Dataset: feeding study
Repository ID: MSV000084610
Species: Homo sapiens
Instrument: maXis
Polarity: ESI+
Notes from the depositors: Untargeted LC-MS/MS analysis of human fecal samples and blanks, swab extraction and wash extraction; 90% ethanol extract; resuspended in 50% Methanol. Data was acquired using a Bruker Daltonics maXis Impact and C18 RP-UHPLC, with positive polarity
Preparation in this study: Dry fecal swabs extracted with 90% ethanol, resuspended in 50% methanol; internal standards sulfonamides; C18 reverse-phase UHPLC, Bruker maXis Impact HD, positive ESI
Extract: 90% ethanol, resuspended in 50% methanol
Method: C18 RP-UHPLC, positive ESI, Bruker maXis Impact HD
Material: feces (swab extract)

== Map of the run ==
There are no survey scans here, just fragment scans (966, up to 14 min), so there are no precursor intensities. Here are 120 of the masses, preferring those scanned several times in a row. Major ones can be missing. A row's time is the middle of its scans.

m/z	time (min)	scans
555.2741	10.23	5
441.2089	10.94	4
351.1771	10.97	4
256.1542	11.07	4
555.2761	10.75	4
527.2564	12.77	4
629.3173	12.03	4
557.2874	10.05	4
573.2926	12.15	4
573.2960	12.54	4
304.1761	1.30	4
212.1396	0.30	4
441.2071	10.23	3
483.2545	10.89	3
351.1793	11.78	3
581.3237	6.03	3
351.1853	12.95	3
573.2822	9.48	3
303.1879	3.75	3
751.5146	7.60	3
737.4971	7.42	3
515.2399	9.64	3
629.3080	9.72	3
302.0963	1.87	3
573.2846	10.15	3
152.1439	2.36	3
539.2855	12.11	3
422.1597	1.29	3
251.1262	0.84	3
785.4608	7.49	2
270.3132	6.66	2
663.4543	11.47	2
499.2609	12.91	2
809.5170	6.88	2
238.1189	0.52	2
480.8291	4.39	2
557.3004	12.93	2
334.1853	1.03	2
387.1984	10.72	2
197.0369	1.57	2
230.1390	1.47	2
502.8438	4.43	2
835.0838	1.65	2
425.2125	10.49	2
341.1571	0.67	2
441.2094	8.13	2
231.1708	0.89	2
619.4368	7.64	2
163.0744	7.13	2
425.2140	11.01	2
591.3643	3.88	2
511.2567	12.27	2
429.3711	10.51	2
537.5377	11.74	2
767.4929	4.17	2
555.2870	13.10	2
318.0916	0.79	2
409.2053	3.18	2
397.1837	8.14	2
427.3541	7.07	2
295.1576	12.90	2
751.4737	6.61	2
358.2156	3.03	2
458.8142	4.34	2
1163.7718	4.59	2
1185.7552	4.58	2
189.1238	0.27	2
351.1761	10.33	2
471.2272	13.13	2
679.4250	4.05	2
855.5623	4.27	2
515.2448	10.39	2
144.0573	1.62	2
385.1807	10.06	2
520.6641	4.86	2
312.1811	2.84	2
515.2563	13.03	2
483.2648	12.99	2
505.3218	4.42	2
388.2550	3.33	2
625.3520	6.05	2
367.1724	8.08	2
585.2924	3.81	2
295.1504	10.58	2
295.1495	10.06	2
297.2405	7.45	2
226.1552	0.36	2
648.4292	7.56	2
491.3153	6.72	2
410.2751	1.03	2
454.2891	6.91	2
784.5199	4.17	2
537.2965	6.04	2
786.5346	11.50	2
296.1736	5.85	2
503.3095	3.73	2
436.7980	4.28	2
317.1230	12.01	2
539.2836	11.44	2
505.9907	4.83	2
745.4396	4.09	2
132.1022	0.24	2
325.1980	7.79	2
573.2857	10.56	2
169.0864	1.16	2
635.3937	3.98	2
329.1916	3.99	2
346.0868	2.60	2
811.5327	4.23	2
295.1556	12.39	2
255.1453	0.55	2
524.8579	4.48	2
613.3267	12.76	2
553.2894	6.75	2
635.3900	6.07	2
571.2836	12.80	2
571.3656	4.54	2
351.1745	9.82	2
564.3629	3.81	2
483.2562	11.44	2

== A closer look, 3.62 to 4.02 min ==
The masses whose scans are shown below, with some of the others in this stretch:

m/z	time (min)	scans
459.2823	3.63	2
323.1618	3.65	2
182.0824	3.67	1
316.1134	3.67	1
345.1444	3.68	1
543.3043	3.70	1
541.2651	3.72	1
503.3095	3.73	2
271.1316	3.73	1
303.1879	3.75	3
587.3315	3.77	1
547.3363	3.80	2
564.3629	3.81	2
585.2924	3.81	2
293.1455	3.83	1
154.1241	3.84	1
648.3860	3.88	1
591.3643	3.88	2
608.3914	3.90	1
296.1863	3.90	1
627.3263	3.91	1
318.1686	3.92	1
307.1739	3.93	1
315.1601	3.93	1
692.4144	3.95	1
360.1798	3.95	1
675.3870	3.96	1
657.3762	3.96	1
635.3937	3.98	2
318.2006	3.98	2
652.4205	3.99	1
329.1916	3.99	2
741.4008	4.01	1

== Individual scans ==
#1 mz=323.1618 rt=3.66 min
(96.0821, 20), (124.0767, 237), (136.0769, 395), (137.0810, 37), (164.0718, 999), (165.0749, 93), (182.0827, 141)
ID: Best ion formula, uncertain: C16H23N2O5+. Confidence 0.51.
Peak formulas, by exact mass: 182.0827 = C9H12NO3+; 164.0718 = C9H10NO2+; 136.0769 = C8H10NO+; 124.0767 = C7H10NO+

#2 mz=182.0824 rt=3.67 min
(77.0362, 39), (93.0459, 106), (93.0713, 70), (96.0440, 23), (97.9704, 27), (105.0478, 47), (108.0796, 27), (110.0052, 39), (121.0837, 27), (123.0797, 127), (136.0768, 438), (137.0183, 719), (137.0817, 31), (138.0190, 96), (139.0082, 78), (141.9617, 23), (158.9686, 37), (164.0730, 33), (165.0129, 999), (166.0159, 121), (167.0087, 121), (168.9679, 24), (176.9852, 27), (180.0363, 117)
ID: Best ion formula, uncertain: C9H12NO3+. Much of the strong signal is not assigned to this ion.

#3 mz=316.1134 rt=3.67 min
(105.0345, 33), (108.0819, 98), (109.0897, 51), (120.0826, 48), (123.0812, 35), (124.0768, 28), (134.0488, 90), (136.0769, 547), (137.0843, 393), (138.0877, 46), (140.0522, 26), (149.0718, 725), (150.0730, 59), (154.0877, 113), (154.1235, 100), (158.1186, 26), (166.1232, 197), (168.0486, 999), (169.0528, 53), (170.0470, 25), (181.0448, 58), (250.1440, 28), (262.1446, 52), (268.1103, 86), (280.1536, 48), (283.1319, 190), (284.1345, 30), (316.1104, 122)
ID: Tentative: Omeprazole 4-desmethylthioether (C16H17N3O2S, [M+H]+), COc1ccc2[nH]c(SCc3ncc(C)c(O)c3C)nc2c1, or a close isomer. Compound class: Benzimidazoles.
Peak formulas, by exact mass: 316.1104 = C16H18N3O2S+ (precursor); 268.1103 = C15H14N3O2+; 181.0448 = C8H9N2OS+; 168.0486 = C8H10NOS+; 149.0718 = C8H9N2O+; 140.0522 = C7H10NS+; 136.0769 = C8H10NO+; 124.0768 = C7H10NO+; 108.0819 = C7H10N+

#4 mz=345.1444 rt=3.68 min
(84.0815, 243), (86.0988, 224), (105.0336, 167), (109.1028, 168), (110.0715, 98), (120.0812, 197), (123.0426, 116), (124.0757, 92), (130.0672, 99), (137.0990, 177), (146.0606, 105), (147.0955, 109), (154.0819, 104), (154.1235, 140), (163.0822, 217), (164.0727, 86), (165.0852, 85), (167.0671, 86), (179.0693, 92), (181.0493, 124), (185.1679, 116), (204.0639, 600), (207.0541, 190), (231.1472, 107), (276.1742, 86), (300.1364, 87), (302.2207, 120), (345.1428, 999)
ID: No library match. No formula scored well. Fragments with one fitting formula: 109.1028 C8H13+, 84.0815 C5H10N+.

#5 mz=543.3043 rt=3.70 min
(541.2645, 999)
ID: Best ion formula, uncertain: C24H47O13+. This scan alone may not settle the call. Much of the strong signal is not assigned to this ion.

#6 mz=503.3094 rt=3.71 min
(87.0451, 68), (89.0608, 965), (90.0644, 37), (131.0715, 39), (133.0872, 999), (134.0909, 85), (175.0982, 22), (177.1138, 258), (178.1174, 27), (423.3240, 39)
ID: undecaethylene glycol, C22H46O12, [M+H]+, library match (level 2). SMILES OCCOCCOCCOCCOCCOCCOCCOCCOCCOCCOCCO. (Organic oxygen compounds / Organooxygen compounds).
Peak formulas, by exact mass: 177.1138 = C8H17O4+; 175.0982 = C8H15O4+; 133.0872 = C6H13O3+; 131.0715 = C6H11O3+; 89.0608 = C4H9O2+; 87.0451 = C4H7O2+

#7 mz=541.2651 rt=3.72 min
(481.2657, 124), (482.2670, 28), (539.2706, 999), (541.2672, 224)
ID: Comes out with scan 6, and the two masses fit one molecule, C22H46O12, as [M+H]+ there and [M+K]+ here. The ion is then C22H46KO12+.

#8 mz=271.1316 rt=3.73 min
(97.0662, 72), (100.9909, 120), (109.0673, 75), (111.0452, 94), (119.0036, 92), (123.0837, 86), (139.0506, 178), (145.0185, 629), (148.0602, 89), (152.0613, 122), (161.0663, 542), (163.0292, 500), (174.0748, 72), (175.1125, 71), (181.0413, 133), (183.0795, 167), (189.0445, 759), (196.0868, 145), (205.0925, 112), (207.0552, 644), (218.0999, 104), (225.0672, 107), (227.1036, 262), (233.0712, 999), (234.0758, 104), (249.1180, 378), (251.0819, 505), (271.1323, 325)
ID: Reads as calcium adduct ion (CaC9H24N2O3Na+). Confidence 0.55.

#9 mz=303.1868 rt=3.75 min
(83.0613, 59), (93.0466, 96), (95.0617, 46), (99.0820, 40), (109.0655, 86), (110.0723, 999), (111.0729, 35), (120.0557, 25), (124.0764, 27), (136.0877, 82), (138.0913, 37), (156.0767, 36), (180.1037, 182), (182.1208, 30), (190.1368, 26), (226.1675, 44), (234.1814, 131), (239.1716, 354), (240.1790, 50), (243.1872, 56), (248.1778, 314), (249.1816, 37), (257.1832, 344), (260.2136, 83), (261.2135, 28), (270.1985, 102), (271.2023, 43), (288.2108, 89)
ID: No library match. No formula scored well. Mass differences fit CH2O2 to 257.1832, CH2O2 + H2O to 239.1716. Fragments with one fitting formula: 83.0613 C4H7N2+.

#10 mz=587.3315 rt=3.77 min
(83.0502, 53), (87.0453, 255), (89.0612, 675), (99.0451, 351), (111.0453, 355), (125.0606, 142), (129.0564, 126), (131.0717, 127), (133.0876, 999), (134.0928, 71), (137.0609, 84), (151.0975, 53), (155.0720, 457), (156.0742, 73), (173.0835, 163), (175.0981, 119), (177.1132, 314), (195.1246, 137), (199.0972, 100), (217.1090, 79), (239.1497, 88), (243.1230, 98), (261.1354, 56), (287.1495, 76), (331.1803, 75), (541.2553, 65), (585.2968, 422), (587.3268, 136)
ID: Best ion formula, uncertain: C26H51O14+. Confidence 0.65.
Ranked candidates for C26H50O14 [M+H]+: OCCOCCOCCOCCOCCOC1COC2C(OCCOCCOCCOCCOCCO)COC12 (in silico): 8%; O=C(CCCCC(=O)OCCOCCOCCOCCOCCO)OCCOCCOCCOCCOCCO (in silico): 5%; none of these: 87%
Peak formulas, by exact mass: 587.3268 = C26H51O14+ (precursor); 287.1495 = C14H23O6+; 261.1354 = C12H21O6+; 243.1230 = C12H19O5+; 239.1497 = C10H23O6+; 217.1090 = C10H17O5+; 199.0972 = C10H15O4+; 195.1246 = C8H19O5+; 177.1132 = C8H17O4+; 175.0981 = C8H15O4+; 173.0835 = C8H13O4+; 155.0720 = C8H11O3+; 151.0975 = C6H15O4+; 137.0609 = C8H9O2+; 133.0876 = C6H13O3+; 131.0717 = C6H11O3+; 129.0564 = C6H9O3+; 125.0606 = C7H9O2+; 111.0453 = C6H7O2+; 99.0451 = C5H7O2+; 89.0612 = C4H9O2+; 87.0453 = C4H7O2+; 83.0502 = C5H7O+

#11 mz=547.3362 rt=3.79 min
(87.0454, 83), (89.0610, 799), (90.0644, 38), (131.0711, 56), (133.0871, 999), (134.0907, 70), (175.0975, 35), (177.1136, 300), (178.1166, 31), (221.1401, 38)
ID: Likely dodecaethylene glycol, OCCOCCOCCOCCOCCOCCOCCOCCOCCOCCOCCOCCO (C24H50O13, [M+H]+). Confidence 0.83. Class: Organooxygen compounds.
Ranked candidates for C24H50O13 [M+H]+: dodecaethylene glycol, OCCOCCOCCOCCOCCOCCOCCOCCOCCOCCOCCOCCO: 83%; none of these: 17%
Peak formulas, by exact mass: 177.1136 = C8H17O4+; 133.0871 = C6H13O3+; 131.0711 = C6H11O3+; 89.0610 = C4H9O2+; 87.0454 = C4H7O2+

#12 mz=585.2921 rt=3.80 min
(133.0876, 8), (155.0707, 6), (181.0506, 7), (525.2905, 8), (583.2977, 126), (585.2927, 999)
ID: Elutes with scan 11, and the two masses fit one molecule, C24H50O13, as [M+H]+ there and [M+K]+ here. That would make the ion C24H50KO13+.

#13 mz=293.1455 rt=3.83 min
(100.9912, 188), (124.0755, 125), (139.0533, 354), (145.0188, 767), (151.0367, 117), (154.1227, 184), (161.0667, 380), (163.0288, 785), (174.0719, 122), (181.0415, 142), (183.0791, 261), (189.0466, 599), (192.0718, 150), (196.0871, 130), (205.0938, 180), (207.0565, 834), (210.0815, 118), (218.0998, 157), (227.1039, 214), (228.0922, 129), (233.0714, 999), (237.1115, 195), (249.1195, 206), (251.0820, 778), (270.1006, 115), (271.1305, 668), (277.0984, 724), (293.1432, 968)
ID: Reads as calcium adduct ion (CaC15H25O3+). Confidence 0.55.

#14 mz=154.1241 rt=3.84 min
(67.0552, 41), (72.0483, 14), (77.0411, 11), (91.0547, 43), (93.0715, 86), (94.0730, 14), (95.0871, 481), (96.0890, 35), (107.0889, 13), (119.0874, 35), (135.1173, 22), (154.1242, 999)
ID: Gabapentin-lactam, C9H15NO, [M+H]+, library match (level 2). SMILES O=C1CC2(CCCCC2)CN1.
Peak formulas, by exact mass: 154.1242 = C9H16NO+ (precursor); 119.0874 = C9H11+; 95.0871 = C7H11+; 93.0715 = C7H9+; 91.0547 = C7H7+; 67.0552 = C5H7+

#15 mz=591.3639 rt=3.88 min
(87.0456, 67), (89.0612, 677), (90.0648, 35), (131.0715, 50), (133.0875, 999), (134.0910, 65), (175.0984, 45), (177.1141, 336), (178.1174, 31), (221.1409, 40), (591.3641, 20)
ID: Putatively HO-PEG13-OH (C26H54O14, [M+H]+): C(COCCOCCOCCO)OCCOCCOCCOCCOCCOCCOCCOCCOCCO.
Peak formulas, by exact mass: 591.3641 = C26H55O14+ (precursor); 221.1409 = C10H21O5+; 177.1141 = C8H17O4+; 175.0984 = C8H15O4+; 133.0875 = C6H13O3+; 131.0715 = C6H11O3+; 89.0612 = C4H9O2+; 87.0456 = C4H7O2+

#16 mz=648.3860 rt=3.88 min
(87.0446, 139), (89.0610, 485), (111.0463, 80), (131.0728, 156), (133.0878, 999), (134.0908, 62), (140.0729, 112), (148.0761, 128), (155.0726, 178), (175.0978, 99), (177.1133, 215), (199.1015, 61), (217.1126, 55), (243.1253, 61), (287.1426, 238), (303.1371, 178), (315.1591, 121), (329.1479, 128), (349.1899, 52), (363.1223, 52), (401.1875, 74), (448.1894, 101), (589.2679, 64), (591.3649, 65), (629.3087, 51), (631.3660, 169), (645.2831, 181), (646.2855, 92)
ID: C28H58NO15+; most likely C28H54O15 as [M+NH4]+. No structure assigned. This scan alone may not settle the call. Confidence 0.81.
Ranked candidates for C28H54O15 [M+NH4]+: OCCOCCOCCOCCOCCOCCOC1COC2C(OCCOCCOCCOCCOCCO)COC12 (in silico): 7%; O=C(O)CCCCC(=O)OCCOCCOCCOCCOCCOCCOCCOCCOCCOCCOCCO: 4%; none of these: 89%
Peak formulas, by exact mass: 591.3649 = C26H55O14+; 315.1591 = C19H23O4+; 303.1371 = C21H19O2+; 287.1426 = C21H19O+; 243.1253 = C12H19O5+; 177.1133 = C8H17O4+; 175.0978 = C8H15O4+; 155.0726 = C8H11O3+; 133.0878 = C6H13O3+; 111.0463 = C6H7O2+; 89.0610 = C4H9O2+; 87.0446 = C4H7O2+

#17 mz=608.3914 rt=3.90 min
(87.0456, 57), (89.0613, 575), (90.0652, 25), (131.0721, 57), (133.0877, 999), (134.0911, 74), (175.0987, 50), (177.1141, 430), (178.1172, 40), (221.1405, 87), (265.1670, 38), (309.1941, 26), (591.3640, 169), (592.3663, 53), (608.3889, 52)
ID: Comes out with scan 15, and together they fit one molecule, C26H54O14, as [M+H]+ there and [M+NH4]+ here. Likely HO-PEG13-OH, OCCOCCOCCOCCOCCOCCOCCOCCOCCOCCOCCOCCOCCO (C26H54O14, [M+NH4]+). Confidence 0.86.
Ranked candidates for C26H54O14 [M+NH4]+: HO-PEG13-OH, OCCOCCOCCOCCOCCOCCOCCOCCOCCOCCOCCOCCOCCO: 86%; none of these: 14%
Peak formulas, by exact mass: 608.3889 = C26H58NO14+ (precursor); 591.3640 = C26H55O14+; 221.1405 = C10H21O5+; 177.1141 = C8H17O4+; 175.0987 = C8H15O4+; 133.0877 = C6H13O3+; 131.0721 = C6H11O3+; 89.0613 = C4H9O2+; 87.0456 = C4H7O2+

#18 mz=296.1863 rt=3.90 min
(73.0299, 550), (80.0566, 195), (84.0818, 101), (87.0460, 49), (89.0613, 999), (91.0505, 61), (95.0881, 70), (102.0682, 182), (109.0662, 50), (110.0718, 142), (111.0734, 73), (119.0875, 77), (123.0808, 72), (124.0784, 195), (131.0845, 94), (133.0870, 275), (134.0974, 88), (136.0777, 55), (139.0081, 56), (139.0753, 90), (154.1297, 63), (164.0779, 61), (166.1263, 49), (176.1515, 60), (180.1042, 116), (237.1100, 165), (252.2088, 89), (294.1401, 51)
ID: C16H26NO4+; most likely C16H25NO4 as [M+H]+. No structure assigned. Confidence 0.77.
Peak formulas, by exact mass: 180.1042 = C10H14NO2+; 139.0753 = C8H11O2+; 136.0777 = C8H10NO+; 134.0974 = C9H12N+; 131.0845 = C10H11+; 123.0808 = C8H11O+; 119.0875 = C9H11+; 109.0662 = C7H9O+; 87.0460 = C4H7O2+; 84.0818 = C5H10N+; 73.0299 = C3H5O2+

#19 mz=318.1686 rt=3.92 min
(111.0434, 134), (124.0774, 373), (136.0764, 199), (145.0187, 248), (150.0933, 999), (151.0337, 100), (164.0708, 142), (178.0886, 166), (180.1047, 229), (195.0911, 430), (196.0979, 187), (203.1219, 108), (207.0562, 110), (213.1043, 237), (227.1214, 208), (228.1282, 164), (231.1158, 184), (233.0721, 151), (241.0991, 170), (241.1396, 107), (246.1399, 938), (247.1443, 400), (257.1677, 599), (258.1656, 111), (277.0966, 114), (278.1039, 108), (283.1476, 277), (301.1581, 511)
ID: Comes out with scan 18, and together they fit one molecule, C16H25NO4, as [M+H]+ there and [M+Na]+ here. That would make the ion C16H25NNaO4+.

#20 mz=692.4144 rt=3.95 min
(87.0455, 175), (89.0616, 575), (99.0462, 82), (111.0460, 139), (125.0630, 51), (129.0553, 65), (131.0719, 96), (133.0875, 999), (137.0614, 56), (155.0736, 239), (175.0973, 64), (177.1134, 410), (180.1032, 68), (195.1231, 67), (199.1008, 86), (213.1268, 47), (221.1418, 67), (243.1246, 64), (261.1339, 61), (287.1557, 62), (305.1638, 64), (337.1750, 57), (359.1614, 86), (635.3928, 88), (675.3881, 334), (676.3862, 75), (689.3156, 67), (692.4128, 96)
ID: The ion is C30H62NO16+. Confidence 0.95.
Peak formulas, by exact mass: 692.4128 = C30H62NO16+ (precursor); 675.3881 = C30H59O16+; 635.3928 = C28H59O15+; 359.1614 = C24H23O3+; 261.1339 = C12H21O6+; 243.1246 = C12H19O5+; 213.1268 = C15H17O+; 195.1231 = C8H19O5+; 180.1032 = C10H14NO2+; 177.1134 = C8H17O4+; 175.0973 = C8H15O4+; 137.0614 = C8H9O2+; 133.0875 = C6H13O3+; 131.0719 = C6H11O3+; 129.0553 = C6H9O3+; 111.0460 = C6H7O2+; 99.0462 = C5H7O2+; 89.0616 = C4H9O2+; 87.0455 = C4H7O2+

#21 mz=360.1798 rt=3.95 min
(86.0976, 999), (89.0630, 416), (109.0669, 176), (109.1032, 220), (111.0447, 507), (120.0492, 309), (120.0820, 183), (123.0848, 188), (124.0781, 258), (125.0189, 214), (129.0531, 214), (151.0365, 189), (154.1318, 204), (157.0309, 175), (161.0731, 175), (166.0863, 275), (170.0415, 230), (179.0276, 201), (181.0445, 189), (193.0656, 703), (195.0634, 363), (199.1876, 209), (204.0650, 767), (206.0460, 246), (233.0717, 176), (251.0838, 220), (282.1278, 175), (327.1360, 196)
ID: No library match. No formula scored well. Fragments with one fitting formula: 109.1032 C8H13+, 109.0669 C7H9O+, 86.0976 C5H12N+.

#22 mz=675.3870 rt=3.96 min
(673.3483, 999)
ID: Best ion formula, uncertain: C30H59O16+. This ion alone may not settle the call. Much of the strong signal is not assigned to this ion.

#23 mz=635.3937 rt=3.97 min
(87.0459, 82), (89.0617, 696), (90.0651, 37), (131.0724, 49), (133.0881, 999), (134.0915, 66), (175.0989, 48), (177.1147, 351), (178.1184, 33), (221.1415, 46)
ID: Likely HO-PEG14-OH, OCCOCCOCCOCCOCCOCCOCCOCCOCCOCCOCCOCCOCCOCCO (C28H58O15, [M+H]+). Confidence 0.82. Class: Organooxygen compounds.
Ranked candidates for C28H58O15 [M+H]+: HO-PEG14-OH, OCCOCCOCCOCCOCCOCCOCCOCCOCCOCCOCCOCCOCCOCCO: 82%; none of these: 18%
Peak formulas, by exact mass: 221.1415 = C10H21O5+; 177.1147 = C8H17O4+; 175.0989 = C8H15O4+; 133.0881 = C6H13O3+; 131.0724 = C6H11O3+; 89.0617 = C4H9O2+; 87.0459 = C4H7O2+

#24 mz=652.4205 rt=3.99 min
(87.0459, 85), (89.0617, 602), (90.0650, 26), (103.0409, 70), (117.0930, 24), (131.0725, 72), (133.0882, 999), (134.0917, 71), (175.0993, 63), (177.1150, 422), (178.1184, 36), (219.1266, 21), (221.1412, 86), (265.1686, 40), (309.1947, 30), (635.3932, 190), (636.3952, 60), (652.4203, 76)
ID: Appears at about the same time as scan 23, and together they fit one molecule, C28H58O15, as [M+H]+ there and [M+NH4]+ here. The ion is then C28H62NO15+.
Peak formulas, by exact mass: 652.4203 = C28H62NO15+ (precursor); 635.3932 = C28H59O15+; 133.0882 = C6H13O3+; 131.0725 = C6H11O3+; 103.0409 = C4H7O3+; 89.0617 = C4H9O2+; 87.0459 = C4H7O2+

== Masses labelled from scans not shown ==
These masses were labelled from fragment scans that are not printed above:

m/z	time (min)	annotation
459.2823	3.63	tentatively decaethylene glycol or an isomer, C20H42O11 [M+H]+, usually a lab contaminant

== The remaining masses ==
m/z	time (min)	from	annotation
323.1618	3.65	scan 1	tentatively C16H23N2O5+
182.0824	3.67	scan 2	tentatively C9H12NO3+ (the spectrum may be mixed)
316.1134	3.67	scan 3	tentatively Omeprazole 4-desmethylthioether or an isomer, C16H17N3O2S [M+H]+
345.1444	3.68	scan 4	not assigned
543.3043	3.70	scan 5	tentatively C24H47O13+ (the spectrum may be mixed)
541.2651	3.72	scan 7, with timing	probably [M+K]+ of the molecule that gives 503.3095 (putatively undecaethylene glycol), usually a lab contaminant
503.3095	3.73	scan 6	putatively undecaethylene glycol, C22H46O12 [M+H]+, usually a lab contaminant
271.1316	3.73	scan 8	probably a calcium adduct ion
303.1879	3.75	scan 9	not assigned
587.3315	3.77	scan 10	tentatively C26H51O14+
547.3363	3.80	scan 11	likely dodecaethylene glycol, C24H50O13 [M+H]+, usually a lab contaminant
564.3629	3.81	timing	probably [M+NH4]+ of the molecule that gives 547.3363 (likely dodecaethylene glycol), usually a lab contaminant
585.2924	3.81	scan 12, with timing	probably [M+K]+ of the molecule that gives 547.3363 (likely dodecaethylene glycol), usually a lab contaminant
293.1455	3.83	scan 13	probably a calcium adduct ion
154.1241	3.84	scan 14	putatively Gabapentin-lactam, C9H15NO [M+H]+
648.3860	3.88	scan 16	probably C28H54O15 [M+NH4]+
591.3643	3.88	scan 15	putatively HO-PEG13-OH, C26H54O14 [M+H]+, usually a lab contaminant
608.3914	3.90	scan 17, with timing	probably [M+NH4]+ of the molecule that gives 591.3643 (putatively HO-PEG13-OH), usually a lab contaminant
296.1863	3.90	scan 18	probably C16H25NO4 [M+H]+
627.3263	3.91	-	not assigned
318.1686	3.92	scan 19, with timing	probably [M+Na]+ of the molecule that gives 296.1863 (C16H25NO4)
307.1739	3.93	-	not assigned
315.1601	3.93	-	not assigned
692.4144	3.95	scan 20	C30H62NO16+
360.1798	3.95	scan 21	not assigned
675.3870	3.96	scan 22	tentatively C30H59O16+ (the spectrum may be mixed)
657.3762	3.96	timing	probably [M+Na]+ of the molecule that gives 635.3937 (likely HO-PEG14-OH), usually a lab contaminant
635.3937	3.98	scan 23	likely HO-PEG14-OH, C28H58O15 [M+H]+, usually a lab contaminant
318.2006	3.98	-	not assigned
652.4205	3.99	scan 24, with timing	probably [M+NH4]+ of the molecule that gives 635.3937 (likely HO-PEG14-OH), usually a lab contaminant
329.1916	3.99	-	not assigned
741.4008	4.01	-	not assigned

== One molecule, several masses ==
- At 3.73 min, 2 masses probably come from one molecule, putatively undecaethylene glycol (C22H46O12), usually a lab contaminant: 503.3095 [M+H]+ and 541.2651 [M+K]+.
- At 3.80 min, 3 masses probably come from one molecule, likely dodecaethylene glycol (C24H50O13), usually a lab contaminant: 547.3363 [M+H]+, 564.3629 [M+NH4]+ and 585.2924 [M+K]+.
- At 3.88 min, 2 masses probably come from one molecule, putatively HO-PEG13-OH (C26H54O14), usually a lab contaminant: 591.3643 [M+H]+ and 608.3914 [M+NH4]+.
- At 3.90 min, 2 masses probably come from one molecule, C16H25NO4: 296.1863 [M+H]+ and 318.1686 [M+Na]+.
- At 3.98 min, 3 masses probably come from one molecule, likely HO-PEG14-OH (C28H58O15), usually a lab contaminant: 635.3937 [M+H]+, 657.3762 [M+Na]+ and 652.4205 [M+NH4]+.